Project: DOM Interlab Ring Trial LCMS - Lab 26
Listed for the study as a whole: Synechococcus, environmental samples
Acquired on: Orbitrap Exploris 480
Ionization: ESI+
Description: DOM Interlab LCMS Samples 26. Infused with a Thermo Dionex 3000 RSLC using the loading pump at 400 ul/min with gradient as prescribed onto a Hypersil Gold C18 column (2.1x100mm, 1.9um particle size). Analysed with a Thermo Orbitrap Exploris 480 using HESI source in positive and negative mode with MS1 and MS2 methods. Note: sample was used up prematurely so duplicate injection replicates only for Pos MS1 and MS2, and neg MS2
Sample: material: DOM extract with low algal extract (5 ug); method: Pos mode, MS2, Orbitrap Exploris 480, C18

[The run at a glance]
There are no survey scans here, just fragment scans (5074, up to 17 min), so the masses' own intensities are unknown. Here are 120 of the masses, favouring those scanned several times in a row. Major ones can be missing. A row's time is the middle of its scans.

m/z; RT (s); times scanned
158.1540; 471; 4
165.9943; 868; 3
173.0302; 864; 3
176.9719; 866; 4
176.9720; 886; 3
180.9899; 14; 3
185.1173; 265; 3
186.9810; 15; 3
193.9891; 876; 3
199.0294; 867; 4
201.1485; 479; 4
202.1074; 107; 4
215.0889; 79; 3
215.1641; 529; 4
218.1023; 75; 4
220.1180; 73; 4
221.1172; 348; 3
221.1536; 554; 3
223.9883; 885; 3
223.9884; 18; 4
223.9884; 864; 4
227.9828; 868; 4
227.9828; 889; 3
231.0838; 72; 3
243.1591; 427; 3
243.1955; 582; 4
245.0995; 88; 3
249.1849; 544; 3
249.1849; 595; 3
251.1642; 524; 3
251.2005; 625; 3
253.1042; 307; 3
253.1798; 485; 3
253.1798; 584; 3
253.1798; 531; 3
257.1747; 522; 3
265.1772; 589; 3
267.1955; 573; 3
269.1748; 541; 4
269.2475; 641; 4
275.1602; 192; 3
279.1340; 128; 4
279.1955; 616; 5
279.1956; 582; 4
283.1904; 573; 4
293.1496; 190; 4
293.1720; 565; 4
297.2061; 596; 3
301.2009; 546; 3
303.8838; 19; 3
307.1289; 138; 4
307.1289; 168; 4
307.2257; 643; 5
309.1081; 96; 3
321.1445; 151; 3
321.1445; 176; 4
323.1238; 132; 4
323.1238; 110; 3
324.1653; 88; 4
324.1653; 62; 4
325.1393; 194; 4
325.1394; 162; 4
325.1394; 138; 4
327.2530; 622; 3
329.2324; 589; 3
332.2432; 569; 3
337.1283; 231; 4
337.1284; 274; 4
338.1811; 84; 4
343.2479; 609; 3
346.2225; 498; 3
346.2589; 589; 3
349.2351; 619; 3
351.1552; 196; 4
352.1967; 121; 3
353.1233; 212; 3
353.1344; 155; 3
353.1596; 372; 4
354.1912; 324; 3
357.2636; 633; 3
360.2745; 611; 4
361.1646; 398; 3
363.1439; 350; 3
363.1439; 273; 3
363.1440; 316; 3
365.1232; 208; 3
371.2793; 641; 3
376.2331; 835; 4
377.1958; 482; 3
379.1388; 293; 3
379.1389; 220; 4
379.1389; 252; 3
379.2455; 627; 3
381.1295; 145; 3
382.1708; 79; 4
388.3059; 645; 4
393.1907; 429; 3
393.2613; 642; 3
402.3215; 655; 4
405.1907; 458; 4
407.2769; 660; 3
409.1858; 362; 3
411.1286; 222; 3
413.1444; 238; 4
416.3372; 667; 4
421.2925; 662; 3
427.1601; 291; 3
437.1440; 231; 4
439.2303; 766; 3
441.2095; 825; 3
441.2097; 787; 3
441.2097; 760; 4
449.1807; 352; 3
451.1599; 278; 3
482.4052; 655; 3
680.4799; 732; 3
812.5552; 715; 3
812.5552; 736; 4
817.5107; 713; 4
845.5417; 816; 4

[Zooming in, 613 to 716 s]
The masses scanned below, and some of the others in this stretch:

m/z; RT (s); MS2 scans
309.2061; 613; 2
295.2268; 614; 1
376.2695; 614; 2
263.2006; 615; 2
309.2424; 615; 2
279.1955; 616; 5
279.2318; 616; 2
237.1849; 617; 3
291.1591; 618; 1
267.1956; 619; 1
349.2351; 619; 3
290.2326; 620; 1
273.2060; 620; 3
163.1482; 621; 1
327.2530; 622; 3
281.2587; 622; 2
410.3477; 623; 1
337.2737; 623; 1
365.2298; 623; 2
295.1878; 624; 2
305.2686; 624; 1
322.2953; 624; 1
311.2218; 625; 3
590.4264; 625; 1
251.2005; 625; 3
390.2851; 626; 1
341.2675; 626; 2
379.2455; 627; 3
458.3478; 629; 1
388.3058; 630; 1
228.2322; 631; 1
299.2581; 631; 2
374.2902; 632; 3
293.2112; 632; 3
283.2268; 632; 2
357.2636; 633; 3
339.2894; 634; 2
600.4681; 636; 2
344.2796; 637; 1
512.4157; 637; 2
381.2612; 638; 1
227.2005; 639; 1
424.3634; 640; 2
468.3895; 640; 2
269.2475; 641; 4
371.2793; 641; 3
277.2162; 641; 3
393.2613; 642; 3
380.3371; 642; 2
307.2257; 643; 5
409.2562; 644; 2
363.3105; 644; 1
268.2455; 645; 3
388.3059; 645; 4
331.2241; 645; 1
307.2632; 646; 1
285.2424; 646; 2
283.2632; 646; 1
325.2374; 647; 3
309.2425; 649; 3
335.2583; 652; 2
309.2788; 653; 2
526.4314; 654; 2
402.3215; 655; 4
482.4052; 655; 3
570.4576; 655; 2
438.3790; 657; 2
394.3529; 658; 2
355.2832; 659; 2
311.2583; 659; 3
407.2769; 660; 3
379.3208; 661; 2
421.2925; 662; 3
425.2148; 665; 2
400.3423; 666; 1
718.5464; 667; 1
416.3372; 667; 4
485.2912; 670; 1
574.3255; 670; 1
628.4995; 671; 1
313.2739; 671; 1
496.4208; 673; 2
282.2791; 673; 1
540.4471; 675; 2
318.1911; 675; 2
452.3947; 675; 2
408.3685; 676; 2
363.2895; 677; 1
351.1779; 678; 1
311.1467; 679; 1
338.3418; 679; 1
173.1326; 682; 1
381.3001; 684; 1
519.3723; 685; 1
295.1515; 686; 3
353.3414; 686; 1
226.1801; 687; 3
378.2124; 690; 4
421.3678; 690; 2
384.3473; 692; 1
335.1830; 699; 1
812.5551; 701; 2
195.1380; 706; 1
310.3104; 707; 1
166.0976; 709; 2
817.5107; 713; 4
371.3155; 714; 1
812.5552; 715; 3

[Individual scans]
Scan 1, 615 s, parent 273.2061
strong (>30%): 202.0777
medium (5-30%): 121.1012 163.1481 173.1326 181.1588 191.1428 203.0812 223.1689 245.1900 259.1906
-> Likely formula C15H28O4 ([M+H]+, ion C15H29O4+).

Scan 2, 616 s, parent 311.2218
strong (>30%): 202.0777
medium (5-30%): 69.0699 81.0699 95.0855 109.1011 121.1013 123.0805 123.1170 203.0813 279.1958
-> Composition C18H31O4+; not identified further. Confidence 0.99.
Assigned peaks:
m/z 69.0699 C5H9+
m/z 81.0699 C6H9+
m/z 95.0855 C7H11+
m/z 109.1011 C8H13+
m/z 121.1013 C9H13+
m/z 123.1170 C9H15+
m/z 279.1958 C17H27O3+

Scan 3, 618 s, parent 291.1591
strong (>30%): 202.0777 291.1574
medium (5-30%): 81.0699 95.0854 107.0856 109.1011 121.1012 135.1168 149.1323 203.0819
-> Composition C17H23O4+; not identified further.

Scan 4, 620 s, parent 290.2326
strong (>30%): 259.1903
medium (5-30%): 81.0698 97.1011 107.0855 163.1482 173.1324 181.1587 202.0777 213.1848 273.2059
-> Comes out with scan 1, and together they fit one molecule, C15H28O4, as [M+H]+ there and [M+NH4]+ here. [M+NH4]+ of C15H28O4; a weak lead is Dimethyl brassylate, COC(=O)CCCCCCCCCCCC(=O)OC or something close to it. Confidence 0.51. Likely class: Fatty Acyls.
Assigned peaks:
m/z 81.0698 C6H9+
m/z 97.1011 C7H13+
m/z 107.0855 C8H11+
m/z 163.1482 C12H19+
m/z 173.1324 C13H17+
m/z 181.1587 C12H21O+
m/z 213.1848 C13H25O2+
m/z 259.1903 C14H27O4+
m/z 273.2059 C15H29O4+
Possible structures for C15H28O4 [M+NH4]+ (probability):
Dimethyl brassylate, COC(=O)CCCCCCCCCCCC(=O)OC: 27%
something else: 73%

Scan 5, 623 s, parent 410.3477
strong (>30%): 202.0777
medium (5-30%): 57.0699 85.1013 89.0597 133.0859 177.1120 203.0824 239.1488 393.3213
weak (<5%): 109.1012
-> Tentative composition C21H48NO6+.

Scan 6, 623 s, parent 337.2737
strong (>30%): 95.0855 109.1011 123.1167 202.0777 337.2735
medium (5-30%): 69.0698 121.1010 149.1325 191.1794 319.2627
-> Composition C21H37O3+; not identified further. Confidence 1.00.
Assigned peaks:
m/z 69.0698 C5H9+
m/z 95.0855 C7H11+
m/z 109.1011 C8H13+
m/z 121.1010 C9H13+
m/z 123.1167 C9H15+
m/z 149.1325 C11H17+
m/z 191.1794 C14H23+
m/z 319.2627 C21H35O2+
m/z 337.2735 precursor

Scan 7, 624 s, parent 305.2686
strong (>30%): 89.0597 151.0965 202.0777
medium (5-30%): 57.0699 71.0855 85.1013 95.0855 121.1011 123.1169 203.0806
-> Tentative composition C17H37O4+. Confidence 0.64. Likely class: Organooxygen compounds.
Assigned peaks:
m/z 57.0699 C4H9+
m/z 71.0855 C5H11+
m/z 85.1013 C6H13+
m/z 95.0855 C7H11+
m/z 121.1011 C9H13+
m/z 123.1169 C9H15+
m/z 151.0965 C6H15O4+
Possible structures for C17H36O4 [M+H]+ (probability):
2-[2-(2-undecoxyethoxy)ethoxy]ethanol, CCCCCCCCCCCOCCOCCOCCO: 20%
2-[2-[2-(4-methyldecoxy)ethoxy]ethoxy]ethanol, CCCCCCC(C)CCCOCCOCCOCCO: 10%
2-[2-[2-(8-methyldecoxy)ethoxy]ethoxy]ethanol, CCC(C)CCCCCCCOCCOCCOCCO: 4%
2-[2-[2-(5-methyldecoxy)ethoxy]ethoxy]ethanol, CCCCCC(C)CCCCOCCOCCOCCO: 3%
2-[2-[2-(6-methyldecoxy)ethoxy]ethoxy]ethanol, CCCCC(C)CCCCCOCCOCCOCCO: 3%
something else: 60%

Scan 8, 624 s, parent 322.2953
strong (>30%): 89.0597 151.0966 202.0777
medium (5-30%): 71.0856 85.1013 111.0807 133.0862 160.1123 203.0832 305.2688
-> Tentative composition C17H40NO4+. This ion alone may not settle the call.

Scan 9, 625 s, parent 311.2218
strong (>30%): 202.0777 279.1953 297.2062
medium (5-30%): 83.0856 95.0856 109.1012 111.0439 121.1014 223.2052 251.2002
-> Composition C18H31O4+; not identified further. Confidence 0.99.
Assigned peaks:
m/z 83.0856 C6H11+
m/z 95.0856 C7H11+
m/z 109.1012 C8H13+
m/z 111.0439 C6H7O2+
m/z 121.1014 C9H13+
m/z 223.2052 C15H27O+
m/z 251.2002 C16H27O2+
m/z 279.1953 C17H27O3+
m/z 297.2062 C17H29O4+

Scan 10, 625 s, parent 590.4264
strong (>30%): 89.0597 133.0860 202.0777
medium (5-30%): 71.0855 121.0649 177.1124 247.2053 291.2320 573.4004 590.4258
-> [M+NH4]+ of C31H56O9; a weak lead is CCCCCCCCCc1ccc(OCCOCCOCCOCCOCCOCCOCCOCCO)cc1 or something close to it. Confidence 0.52.
Assigned peaks:
m/z 71.0855 C5H11+
m/z 121.0649 C8H9O+
m/z 247.2053 C17H27O+
m/z 291.2320 C19H31O2+
m/z 573.4004 C31H57O9+
m/z 590.4258 precursor
Possible structures for C31H56O9 [M+NH4]+ (probability):
CCCCCCCCCc1ccc(OCCOCCOCCOCCOCCOCCOCCOCCO)cc1: 34%
CCCCCCC(C)(C)c1ccc(OCCOCCOCCOCCOCCOCCOCCOCCO)cc1: 4%
something else: 62%

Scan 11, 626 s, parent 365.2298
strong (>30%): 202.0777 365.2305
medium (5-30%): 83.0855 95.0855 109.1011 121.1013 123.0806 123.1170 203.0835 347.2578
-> Tentative composition C19H34NaO5+.

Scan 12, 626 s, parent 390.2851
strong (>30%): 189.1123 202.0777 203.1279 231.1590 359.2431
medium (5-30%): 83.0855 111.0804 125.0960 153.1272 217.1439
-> Likely formula C20H36O6 ([M+NH4]+, ion C20H40NO6+). Confidence 0.83.
Assigned peaks:
m/z 83.0855 C6H11+
m/z 111.0804 C7H11O+
m/z 125.0960 C8H13O+
m/z 153.1272 C10H17O+
m/z 189.1123 C9H17O4+
m/z 203.1279 C10H19O4+
m/z 217.1439 C11H21O4+
m/z 231.1590 C12H23O4+
m/z 359.2431 C19H35O6+

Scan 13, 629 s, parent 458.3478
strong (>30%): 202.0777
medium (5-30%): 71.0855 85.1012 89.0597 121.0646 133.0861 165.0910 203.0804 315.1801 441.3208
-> Likely formula C25H44O6 ([M+NH4]+, ion C25H48NO6+).

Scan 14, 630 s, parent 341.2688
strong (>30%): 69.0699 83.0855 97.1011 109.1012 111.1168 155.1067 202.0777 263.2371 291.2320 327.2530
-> Likely formula C20H36O4 ([M+H]+, ion C20H37O4+). Confidence 0.85.
Assigned peaks:
m/z 69.0699 C5H9+
m/z 83.0855 C6H11+
m/z 97.1011 C7H13+
m/z 109.1012 C8H13+
m/z 111.1168 C8H15+
m/z 155.1067 C9H15O2+
m/z 263.2371 C18H31O+
m/z 291.2320 C19H31O2+
m/z 327.2530 C19H35O4+

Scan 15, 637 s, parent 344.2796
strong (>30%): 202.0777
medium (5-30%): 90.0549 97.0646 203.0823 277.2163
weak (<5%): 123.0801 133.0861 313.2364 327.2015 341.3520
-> Composition C19H38NO4+; not identified further. This ion alone may not settle the call. Some main peaks are unassigned, so the spectrum may be mixed.

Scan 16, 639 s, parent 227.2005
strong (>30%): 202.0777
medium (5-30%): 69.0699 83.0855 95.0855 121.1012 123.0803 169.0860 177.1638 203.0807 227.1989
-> Likely formula C14H26O2 ([M+H]+, ion C14H27O2+). Confidence 0.98.
Assigned peaks:
m/z 69.0699 C5H9+
m/z 83.0855 C6H11+
m/z 95.0855 C7H11+
m/z 121.1012 C9H13+
m/z 177.1638 C13H21+
m/z 227.1989 precursor

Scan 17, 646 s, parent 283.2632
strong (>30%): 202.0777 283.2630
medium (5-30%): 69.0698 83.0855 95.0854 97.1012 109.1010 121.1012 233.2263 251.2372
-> Composition C18H35O2+; not identified further. Confidence 0.99.
Assigned peaks:
m/z 69.0698 C5H9+
m/z 83.0855 C6H11+
m/z 95.0854 C7H11+
m/z 97.1012 C7H13+
m/z 109.1010 C8H13+
m/z 121.1012 C9H13+
m/z 233.2263 C17H29+
m/z 251.2372 C17H31O+
m/z 283.2630 precursor

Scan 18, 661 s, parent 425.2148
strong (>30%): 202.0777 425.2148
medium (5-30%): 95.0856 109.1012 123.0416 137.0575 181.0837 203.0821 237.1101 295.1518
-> Tentative composition C20H34NaO8+. This spectrum alone may not be enough to confirm it. Confidence 0.73.
Assigned peaks:
m/z 95.0856 C7H11+
m/z 109.1012 C8H13+
m/z 123.0416 C5H8NaO2+
m/z 137.0575 C6H10NaO2+
m/z 181.0837 C8H14NaO3+
m/z 237.1101 C11H18NaO4+
m/z 295.1518 C14H24NaO5+
m/z 425.2148 precursor

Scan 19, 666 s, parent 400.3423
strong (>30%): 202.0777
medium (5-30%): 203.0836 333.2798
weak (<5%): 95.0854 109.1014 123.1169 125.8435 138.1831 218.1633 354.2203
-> Likely formula C23H42O4 ([M+NH4]+, ion C23H46NO4+).

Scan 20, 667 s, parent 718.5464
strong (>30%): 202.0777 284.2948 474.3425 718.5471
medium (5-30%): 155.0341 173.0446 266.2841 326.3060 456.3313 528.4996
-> Tentative composition C39H76NO10+. Confidence 0.53.
Assigned peaks:
m/z 155.0341 C7H7O4+
m/z 173.0446 C7H9O5+
m/z 266.2841 C18H36N+
m/z 284.2948 C18H38NO+
m/z 326.3060 C20H40NO2+
m/z 456.3313 C25H46NO6+
m/z 474.3425 C25H48NO7+
m/z 528.4996 C32H66NO4+
m/z 718.5471 precursor

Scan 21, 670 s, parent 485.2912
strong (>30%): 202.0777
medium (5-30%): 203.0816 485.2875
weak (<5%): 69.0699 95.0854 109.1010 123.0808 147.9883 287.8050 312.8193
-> Tentative formulas, best first: C30H37N4O2+, score 0.29. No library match.

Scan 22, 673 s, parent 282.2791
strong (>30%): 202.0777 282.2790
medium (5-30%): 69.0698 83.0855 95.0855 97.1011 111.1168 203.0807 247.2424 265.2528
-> Composition C18H36NO+; not identified further. May be an in-source fragment.

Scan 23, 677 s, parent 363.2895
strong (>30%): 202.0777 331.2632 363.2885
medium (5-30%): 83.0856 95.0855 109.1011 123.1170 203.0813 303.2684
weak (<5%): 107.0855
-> Composition C23H39O3+; not identified further. Confidence 0.98.
Assigned peaks:
m/z 83.0856 C6H11+
m/z 95.0855 C7H11+
m/z 107.0855 C8H11+
m/z 109.1011 C8H13+
m/z 123.1170 C9H15+
m/z 303.2684 C21H35O+
m/z 331.2632 C22H35O2+
m/z 363.2885 precursor

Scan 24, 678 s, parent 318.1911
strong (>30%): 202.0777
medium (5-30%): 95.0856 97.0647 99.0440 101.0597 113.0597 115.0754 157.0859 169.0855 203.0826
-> Tentative composition C15H28NO6+. This spectrum alone may not be enough to confirm it. Some main peaks are unassigned, so the spectrum may be mixed.

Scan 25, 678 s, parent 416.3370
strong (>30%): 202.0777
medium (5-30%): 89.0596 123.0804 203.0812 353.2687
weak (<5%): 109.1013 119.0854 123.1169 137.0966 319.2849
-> Tentative composition C23H46NO5+. This spectrum alone may not be enough to confirm it.

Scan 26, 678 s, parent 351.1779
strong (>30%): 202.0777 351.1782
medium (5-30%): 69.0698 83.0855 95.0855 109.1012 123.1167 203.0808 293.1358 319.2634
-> Tentative composition C17H28NaO6+. This spectrum alone may not be enough to confirm it. Confidence 0.73.
Assigned peaks:
m/z 69.0698 C5H9+
m/z 83.0855 C6H11+
m/z 95.0855 C7H11+
m/z 109.1012 C8H13+
m/z 123.1167 C9H15+
m/z 293.1358 C14H22NaO5+
m/z 351.1782 precursor

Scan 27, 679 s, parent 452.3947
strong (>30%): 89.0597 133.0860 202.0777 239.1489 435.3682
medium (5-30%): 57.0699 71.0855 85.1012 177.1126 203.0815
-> Composition C24H54NO6+; not identified further. Confidence 0.99. Likely class: Organooxygen compounds.
Assigned peaks:
m/z 57.0699 C4H9+
m/z 71.0855 C5H11+
m/z 85.1012 C6H13+
m/z 239.1489 C10H23O6+
m/z 435.3682 C24H51O6+

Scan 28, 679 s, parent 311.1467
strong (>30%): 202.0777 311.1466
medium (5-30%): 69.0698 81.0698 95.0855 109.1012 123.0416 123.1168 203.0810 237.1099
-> Tentative composition C14H24NaO6+. Confidence 0.65.
Assigned peaks:
m/z 69.0698 C5H9+
m/z 81.0698 C6H9+
m/z 95.0855 C7H11+
m/z 109.1012 C8H13+
m/z 123.0416 C5H8NaO2+
m/z 123.1168 C9H15+
m/z 237.1099 C11H18NaO4+
m/z 311.1466 precursor

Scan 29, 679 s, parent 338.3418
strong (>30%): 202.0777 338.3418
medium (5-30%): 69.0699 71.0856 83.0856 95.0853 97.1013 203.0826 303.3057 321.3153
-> Composition C22H44NO+; not identified further.

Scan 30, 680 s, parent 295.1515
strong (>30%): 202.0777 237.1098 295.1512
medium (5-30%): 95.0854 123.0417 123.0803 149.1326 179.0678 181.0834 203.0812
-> Probably not a sample metabolite as such: magnesium adduct ion, MgC16H24O2Na+. Confidence 0.56.

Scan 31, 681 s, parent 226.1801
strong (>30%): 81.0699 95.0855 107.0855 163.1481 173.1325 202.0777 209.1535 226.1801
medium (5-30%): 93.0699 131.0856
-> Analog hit: Brassylic acid | O=C(O)CCCCCCCCCCCC(=O)O | [M+H-H2O]+ | delta -0.9840 | +HN -O. That gives C13H24NO2+. The link is tentative.
Assigned peaks:
m/z 81.0699 C6H9+
m/z 93.0699 C7H9+
m/z 95.0855 C7H11+
m/z 107.0855 C8H11+
m/z 131.0856 C10H11+
m/z 163.1481 C12H19+
m/z 173.1325 C13H17+
m/z 209.1535 C13H21O2+
m/z 226.1801 precursor

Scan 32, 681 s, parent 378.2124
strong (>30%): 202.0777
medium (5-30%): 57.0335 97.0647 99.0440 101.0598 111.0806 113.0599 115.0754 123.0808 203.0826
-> Tentative composition C17H32NO8+. Confidence 0.59.
Assigned peaks:
m/z 57.0335 C3H5O+
m/z 97.0647 C6H9O+
m/z 99.0440 C5H7O2+
m/z 101.0598 C5H9O2+
m/z 111.0806 C7H11O+
m/z 113.0599 C6H9O2+
m/z 115.0754 C6H11O2+
Possible structures for C17H28O8 [M+NH4]+ (probability):
C(OCC(COCC1CO1)(COCC1CO1)COCC1CO1)C1CO1: 19%
something else: 81%

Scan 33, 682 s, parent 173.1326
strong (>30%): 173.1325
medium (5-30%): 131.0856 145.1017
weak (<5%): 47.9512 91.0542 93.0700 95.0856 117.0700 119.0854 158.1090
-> Composition C13H17+; not identified further. Confidence 0.99.
Assigned peaks:
m/z 91.0542 C7H7+
m/z 93.0700 C7H9+
m/z 95.0856 C7H11+
m/z 117.0700 C9H9+
m/z 119.0854 C9H11+
m/z 131.0856 C10H11+
m/z 145.1017 C11H13+
m/z 158.1090 C12H14+•
m/z 173.1325 precursor

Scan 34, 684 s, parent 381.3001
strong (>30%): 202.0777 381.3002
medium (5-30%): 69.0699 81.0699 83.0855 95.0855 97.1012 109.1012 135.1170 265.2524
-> Composition C23H41O4+; not identified further. Confidence 1.00. Likely class: Glycerolipids.
Assigned peaks:
m/z 69.0699 C5H9+
m/z 81.0699 C6H9+
m/z 83.0855 C6H11+
m/z 95.0855 C7H11+
m/z 97.1012 C7H13+
m/z 109.1012 C8H13+
m/z 135.1170 C10H15+
m/z 265.2524 C18H33O+
m/z 381.3002 precursor

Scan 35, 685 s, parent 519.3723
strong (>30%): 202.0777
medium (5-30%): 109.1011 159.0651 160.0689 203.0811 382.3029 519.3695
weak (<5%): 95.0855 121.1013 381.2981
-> Low-mass fragments fit 159.0651 C7H11O4+, 109.1011 C8H13+. No formula scored well. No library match.

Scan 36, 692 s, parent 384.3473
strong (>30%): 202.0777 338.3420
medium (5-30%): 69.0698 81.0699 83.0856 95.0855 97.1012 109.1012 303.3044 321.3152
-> Likely formula C23H45NO3 ([M+H]+, ion C23H46NO3+). Confidence 0.98.
Assigned peaks:
m/z 69.0698 C5H9+
m/z 81.0699 C6H9+
m/z 83.0856 C6H11+
m/z 95.0855 C7H11+
m/z 97.1012 C7H13+
m/z 109.1012 C8H13+
m/z 303.3044 C22H39+
m/z 321.3152 C22H41O+
m/z 338.3420 C22H44NO+

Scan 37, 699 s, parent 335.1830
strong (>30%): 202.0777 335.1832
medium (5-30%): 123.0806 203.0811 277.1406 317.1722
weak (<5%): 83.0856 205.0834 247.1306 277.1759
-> Tentative composition C17H28NaO5+. This spectrum alone may not be enough to confirm it.

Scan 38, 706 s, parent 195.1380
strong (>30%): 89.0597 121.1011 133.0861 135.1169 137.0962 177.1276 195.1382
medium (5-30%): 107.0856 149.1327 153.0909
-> Likely formula C12H18O2 ([M+H]+, ion C12H19O2+). Confidence 0.85.
Assigned peaks:
m/z 107.0856 C8H11+
m/z 121.1011 C9H13+
m/z 135.1169 C10H15+
m/z 137.0962 C9H13O+
m/z 149.1327 C11H17+
m/z 153.0909 C9H13O2+
m/z 177.1276 C12H17O+
m/z 195.1382 precursor

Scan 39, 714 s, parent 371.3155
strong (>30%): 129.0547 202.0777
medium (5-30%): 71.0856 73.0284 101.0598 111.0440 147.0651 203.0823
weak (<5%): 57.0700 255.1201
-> Composition C22H43O4+; not identified further.

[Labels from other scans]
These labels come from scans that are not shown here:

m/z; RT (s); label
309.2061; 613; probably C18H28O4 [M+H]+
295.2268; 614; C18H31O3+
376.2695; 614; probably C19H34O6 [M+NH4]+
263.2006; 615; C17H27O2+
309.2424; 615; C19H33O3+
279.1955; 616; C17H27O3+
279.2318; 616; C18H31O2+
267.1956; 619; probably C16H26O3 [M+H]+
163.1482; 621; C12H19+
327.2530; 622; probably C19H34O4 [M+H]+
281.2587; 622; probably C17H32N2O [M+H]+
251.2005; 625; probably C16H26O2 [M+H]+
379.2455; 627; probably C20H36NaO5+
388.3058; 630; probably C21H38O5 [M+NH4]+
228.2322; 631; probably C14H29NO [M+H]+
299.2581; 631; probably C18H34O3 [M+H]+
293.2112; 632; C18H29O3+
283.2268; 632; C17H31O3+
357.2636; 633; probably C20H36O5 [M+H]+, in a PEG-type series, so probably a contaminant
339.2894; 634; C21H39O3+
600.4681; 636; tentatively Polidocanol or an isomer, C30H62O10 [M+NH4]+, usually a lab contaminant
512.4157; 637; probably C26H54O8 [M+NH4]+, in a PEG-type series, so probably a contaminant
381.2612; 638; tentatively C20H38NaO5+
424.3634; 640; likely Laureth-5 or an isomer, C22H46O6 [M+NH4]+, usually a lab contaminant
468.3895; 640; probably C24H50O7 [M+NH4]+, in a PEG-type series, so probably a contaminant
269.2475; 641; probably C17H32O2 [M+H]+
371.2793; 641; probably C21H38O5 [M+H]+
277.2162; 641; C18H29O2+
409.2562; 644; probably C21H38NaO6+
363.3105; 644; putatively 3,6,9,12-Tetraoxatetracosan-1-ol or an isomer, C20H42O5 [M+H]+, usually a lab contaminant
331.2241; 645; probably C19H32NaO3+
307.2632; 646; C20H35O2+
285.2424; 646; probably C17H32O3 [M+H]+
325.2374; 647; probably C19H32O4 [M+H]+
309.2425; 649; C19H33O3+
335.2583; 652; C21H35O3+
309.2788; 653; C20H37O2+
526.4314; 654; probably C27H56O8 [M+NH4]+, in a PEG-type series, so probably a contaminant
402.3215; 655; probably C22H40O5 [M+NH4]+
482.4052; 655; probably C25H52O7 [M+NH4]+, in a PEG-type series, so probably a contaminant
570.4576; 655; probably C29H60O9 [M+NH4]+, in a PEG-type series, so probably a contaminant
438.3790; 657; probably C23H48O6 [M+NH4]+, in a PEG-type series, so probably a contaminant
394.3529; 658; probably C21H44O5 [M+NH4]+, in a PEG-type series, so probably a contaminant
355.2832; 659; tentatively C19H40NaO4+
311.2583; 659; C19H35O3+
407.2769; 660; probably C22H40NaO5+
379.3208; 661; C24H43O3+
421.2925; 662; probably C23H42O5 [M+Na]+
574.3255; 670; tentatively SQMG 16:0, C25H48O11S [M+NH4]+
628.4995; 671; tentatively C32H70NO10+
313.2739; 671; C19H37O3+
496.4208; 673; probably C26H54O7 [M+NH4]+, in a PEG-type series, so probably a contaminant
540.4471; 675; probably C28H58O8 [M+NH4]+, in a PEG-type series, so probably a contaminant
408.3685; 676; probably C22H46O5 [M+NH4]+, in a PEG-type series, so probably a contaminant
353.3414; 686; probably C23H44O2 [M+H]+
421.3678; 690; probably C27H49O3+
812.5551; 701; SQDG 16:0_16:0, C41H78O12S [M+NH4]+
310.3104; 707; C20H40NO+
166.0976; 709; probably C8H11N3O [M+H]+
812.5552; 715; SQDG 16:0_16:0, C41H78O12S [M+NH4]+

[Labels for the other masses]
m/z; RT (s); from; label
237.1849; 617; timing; probably [M+H-2H2O]+ of the molecule that gives 290.2326 (tentatively Dimethyl brassylate or an isomer)
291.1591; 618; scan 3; probably C17H23O4+
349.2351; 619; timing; probably [M+Na]+ of the molecule that gives 327.2530 (C19H34O4)
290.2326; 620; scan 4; tentatively Dimethyl brassylate or an isomer, C15H28O4 [M+NH4]+
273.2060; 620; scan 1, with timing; probably [M+H]+ of the molecule that gives 290.2326 (tentatively Dimethyl brassylate or an isomer)
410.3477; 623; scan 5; tentatively C21H48NO6+
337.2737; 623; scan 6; C21H37O3+
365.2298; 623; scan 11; tentatively C19H34NaO5+
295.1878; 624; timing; probably [M+Na]+ of the molecule that gives 290.2326 (tentatively Dimethyl brassylate or an isomer)
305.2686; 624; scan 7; tentatively C17H37O4+
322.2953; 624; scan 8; tentatively C17H40NO4+
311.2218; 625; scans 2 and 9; C18H31O4+
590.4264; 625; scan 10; tentatively CCCCCCCCCc1ccc(OCCOCCOCCOCCOCCOCCOCCOCCO)cc1 or an isomer, C31H56O9 [M+NH4]+, usually a lab contaminant
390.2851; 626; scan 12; probably C20H36O6 [M+NH4]+
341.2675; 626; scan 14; probably C20H36O4 [M+H]+
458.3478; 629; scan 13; probably C25H44O6 [M+NH4]+
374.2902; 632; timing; probably [M+NH4]+ of the molecule that gives 357.2636 (C20H36O5), in a PEG-type series, so probably a contaminant
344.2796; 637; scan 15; probably C19H38NO4+ (the spectrum may be mixed)
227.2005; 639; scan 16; probably C14H26O2 [M+H]+
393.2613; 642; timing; probably [M+Na]+ of the molecule that gives 371.2793 (C21H38O5)
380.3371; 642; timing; probably [M+NH4]+ of the molecule that gives 363.3105 (putatively 3,6,9,12-Tetraoxatetracosan-1-ol or an isomer), usually a lab contaminant
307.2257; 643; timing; probably [M+H-H2O]+ of the molecule that gives 325.2374 (C19H32O4)
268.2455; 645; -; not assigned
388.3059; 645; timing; probably [M+NH4]+ of the molecule that gives 371.2793 (C21H38O5)
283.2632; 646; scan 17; C18H35O2+
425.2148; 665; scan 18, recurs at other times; tentatively C20H34NaO8+ (perhaps background, or a peak's tail)
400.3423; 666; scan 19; probably C23H42O4 [M+NH4]+
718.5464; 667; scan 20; tentatively C39H76NO10+
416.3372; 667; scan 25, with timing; probably [M+NH4]+ of the molecule that gives 421.2925 (C23H42O5)
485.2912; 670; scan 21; not assigned
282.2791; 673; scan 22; probably C18H36NO+
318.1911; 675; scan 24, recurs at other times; tentatively C15H28NO6+ (the spectrum may be mixed) (perhaps background, or a peak's tail)
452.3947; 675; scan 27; C24H54NO6+, in a PEG-type series, so probably a contaminant
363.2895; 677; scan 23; C23H39O3+
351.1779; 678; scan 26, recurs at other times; tentatively C17H28NaO6+ (perhaps background, or a peak's tail)
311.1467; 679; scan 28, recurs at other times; tentatively C14H24NaO6+ (perhaps background, or a peak's tail)
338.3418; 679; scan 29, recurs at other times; probably C22H44NO+ (perhaps background, or a peak's tail)
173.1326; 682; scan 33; C13H17+
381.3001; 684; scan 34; C23H41O4+
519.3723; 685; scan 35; not assigned
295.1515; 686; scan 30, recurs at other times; probably a magnesium adduct ion (perhaps background, or a peak's tail)
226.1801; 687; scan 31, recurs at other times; C13H24NO2+ (perhaps background, or a peak's tail)
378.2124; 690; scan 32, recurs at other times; tentatively C17H32NO8+ (perhaps background, or a peak's tail)
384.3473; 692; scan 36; probably C23H45NO3 [M+H]+
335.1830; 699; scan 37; tentatively C17H28NaO5+
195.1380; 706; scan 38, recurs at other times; probably C12H18O2 [M+H]+ (perhaps background, or a peak's tail)
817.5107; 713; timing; probably [M+Na]+ of the molecule that gives 812.5552 (SQDG 16:0_16:0)
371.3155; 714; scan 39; probably C22H43O4+

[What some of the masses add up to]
- At 620 s, 4 masses probably come from one molecule, tentatively Dimethyl brassylate or an isomer (C15H28O4): 290.2326 [M+NH4]+, 273.2060 [M+H]+, 295.1878 [M+Na]+ and 237.1849 [M+H-2H2O]+.
- At 622 s, 2 masses probably come from one molecule, C19H34O4: 327.2530 [M+H]+ and 349.2351 [M+Na]+.
- At 633 s, 2 masses probably come from one molecule, C20H36O5, in a PEG-type series, so probably a contaminant: 357.2636 [M+H]+ and 374.2902 [M+NH4]+.
- At 641 s, 3 masses probably come from one molecule, C21H38O5: 371.2793 [M+H]+, 393.2613 [M+Na]+ and 388.3059 [M+NH4]+.
- At 644 s, 2 masses probably come from one molecule, putatively 3,6,9,12-Tetraoxatetracosan-1-ol or an isomer (C20H42O5), usually a lab contaminant: 363.3105 [M+H]+ and 380.3371 [M+NH4]+.
- At 647 s, 2 masses probably come from one molecule, C19H32O4: 325.2374 [M+H]+ and 307.2257 [M+H-H2O]+.
- At 662 s, 2 masses probably come from one molecule, C23H42O5: 421.2925 [M+Na]+ and 416.3372 [M+NH4]+.
- At 715 s, 2 masses probably come from one molecule, SQDG 16:0_16:0 (C41H78O12S): 812.5552 [M+NH4]+ and 817.5107 [M+Na]+.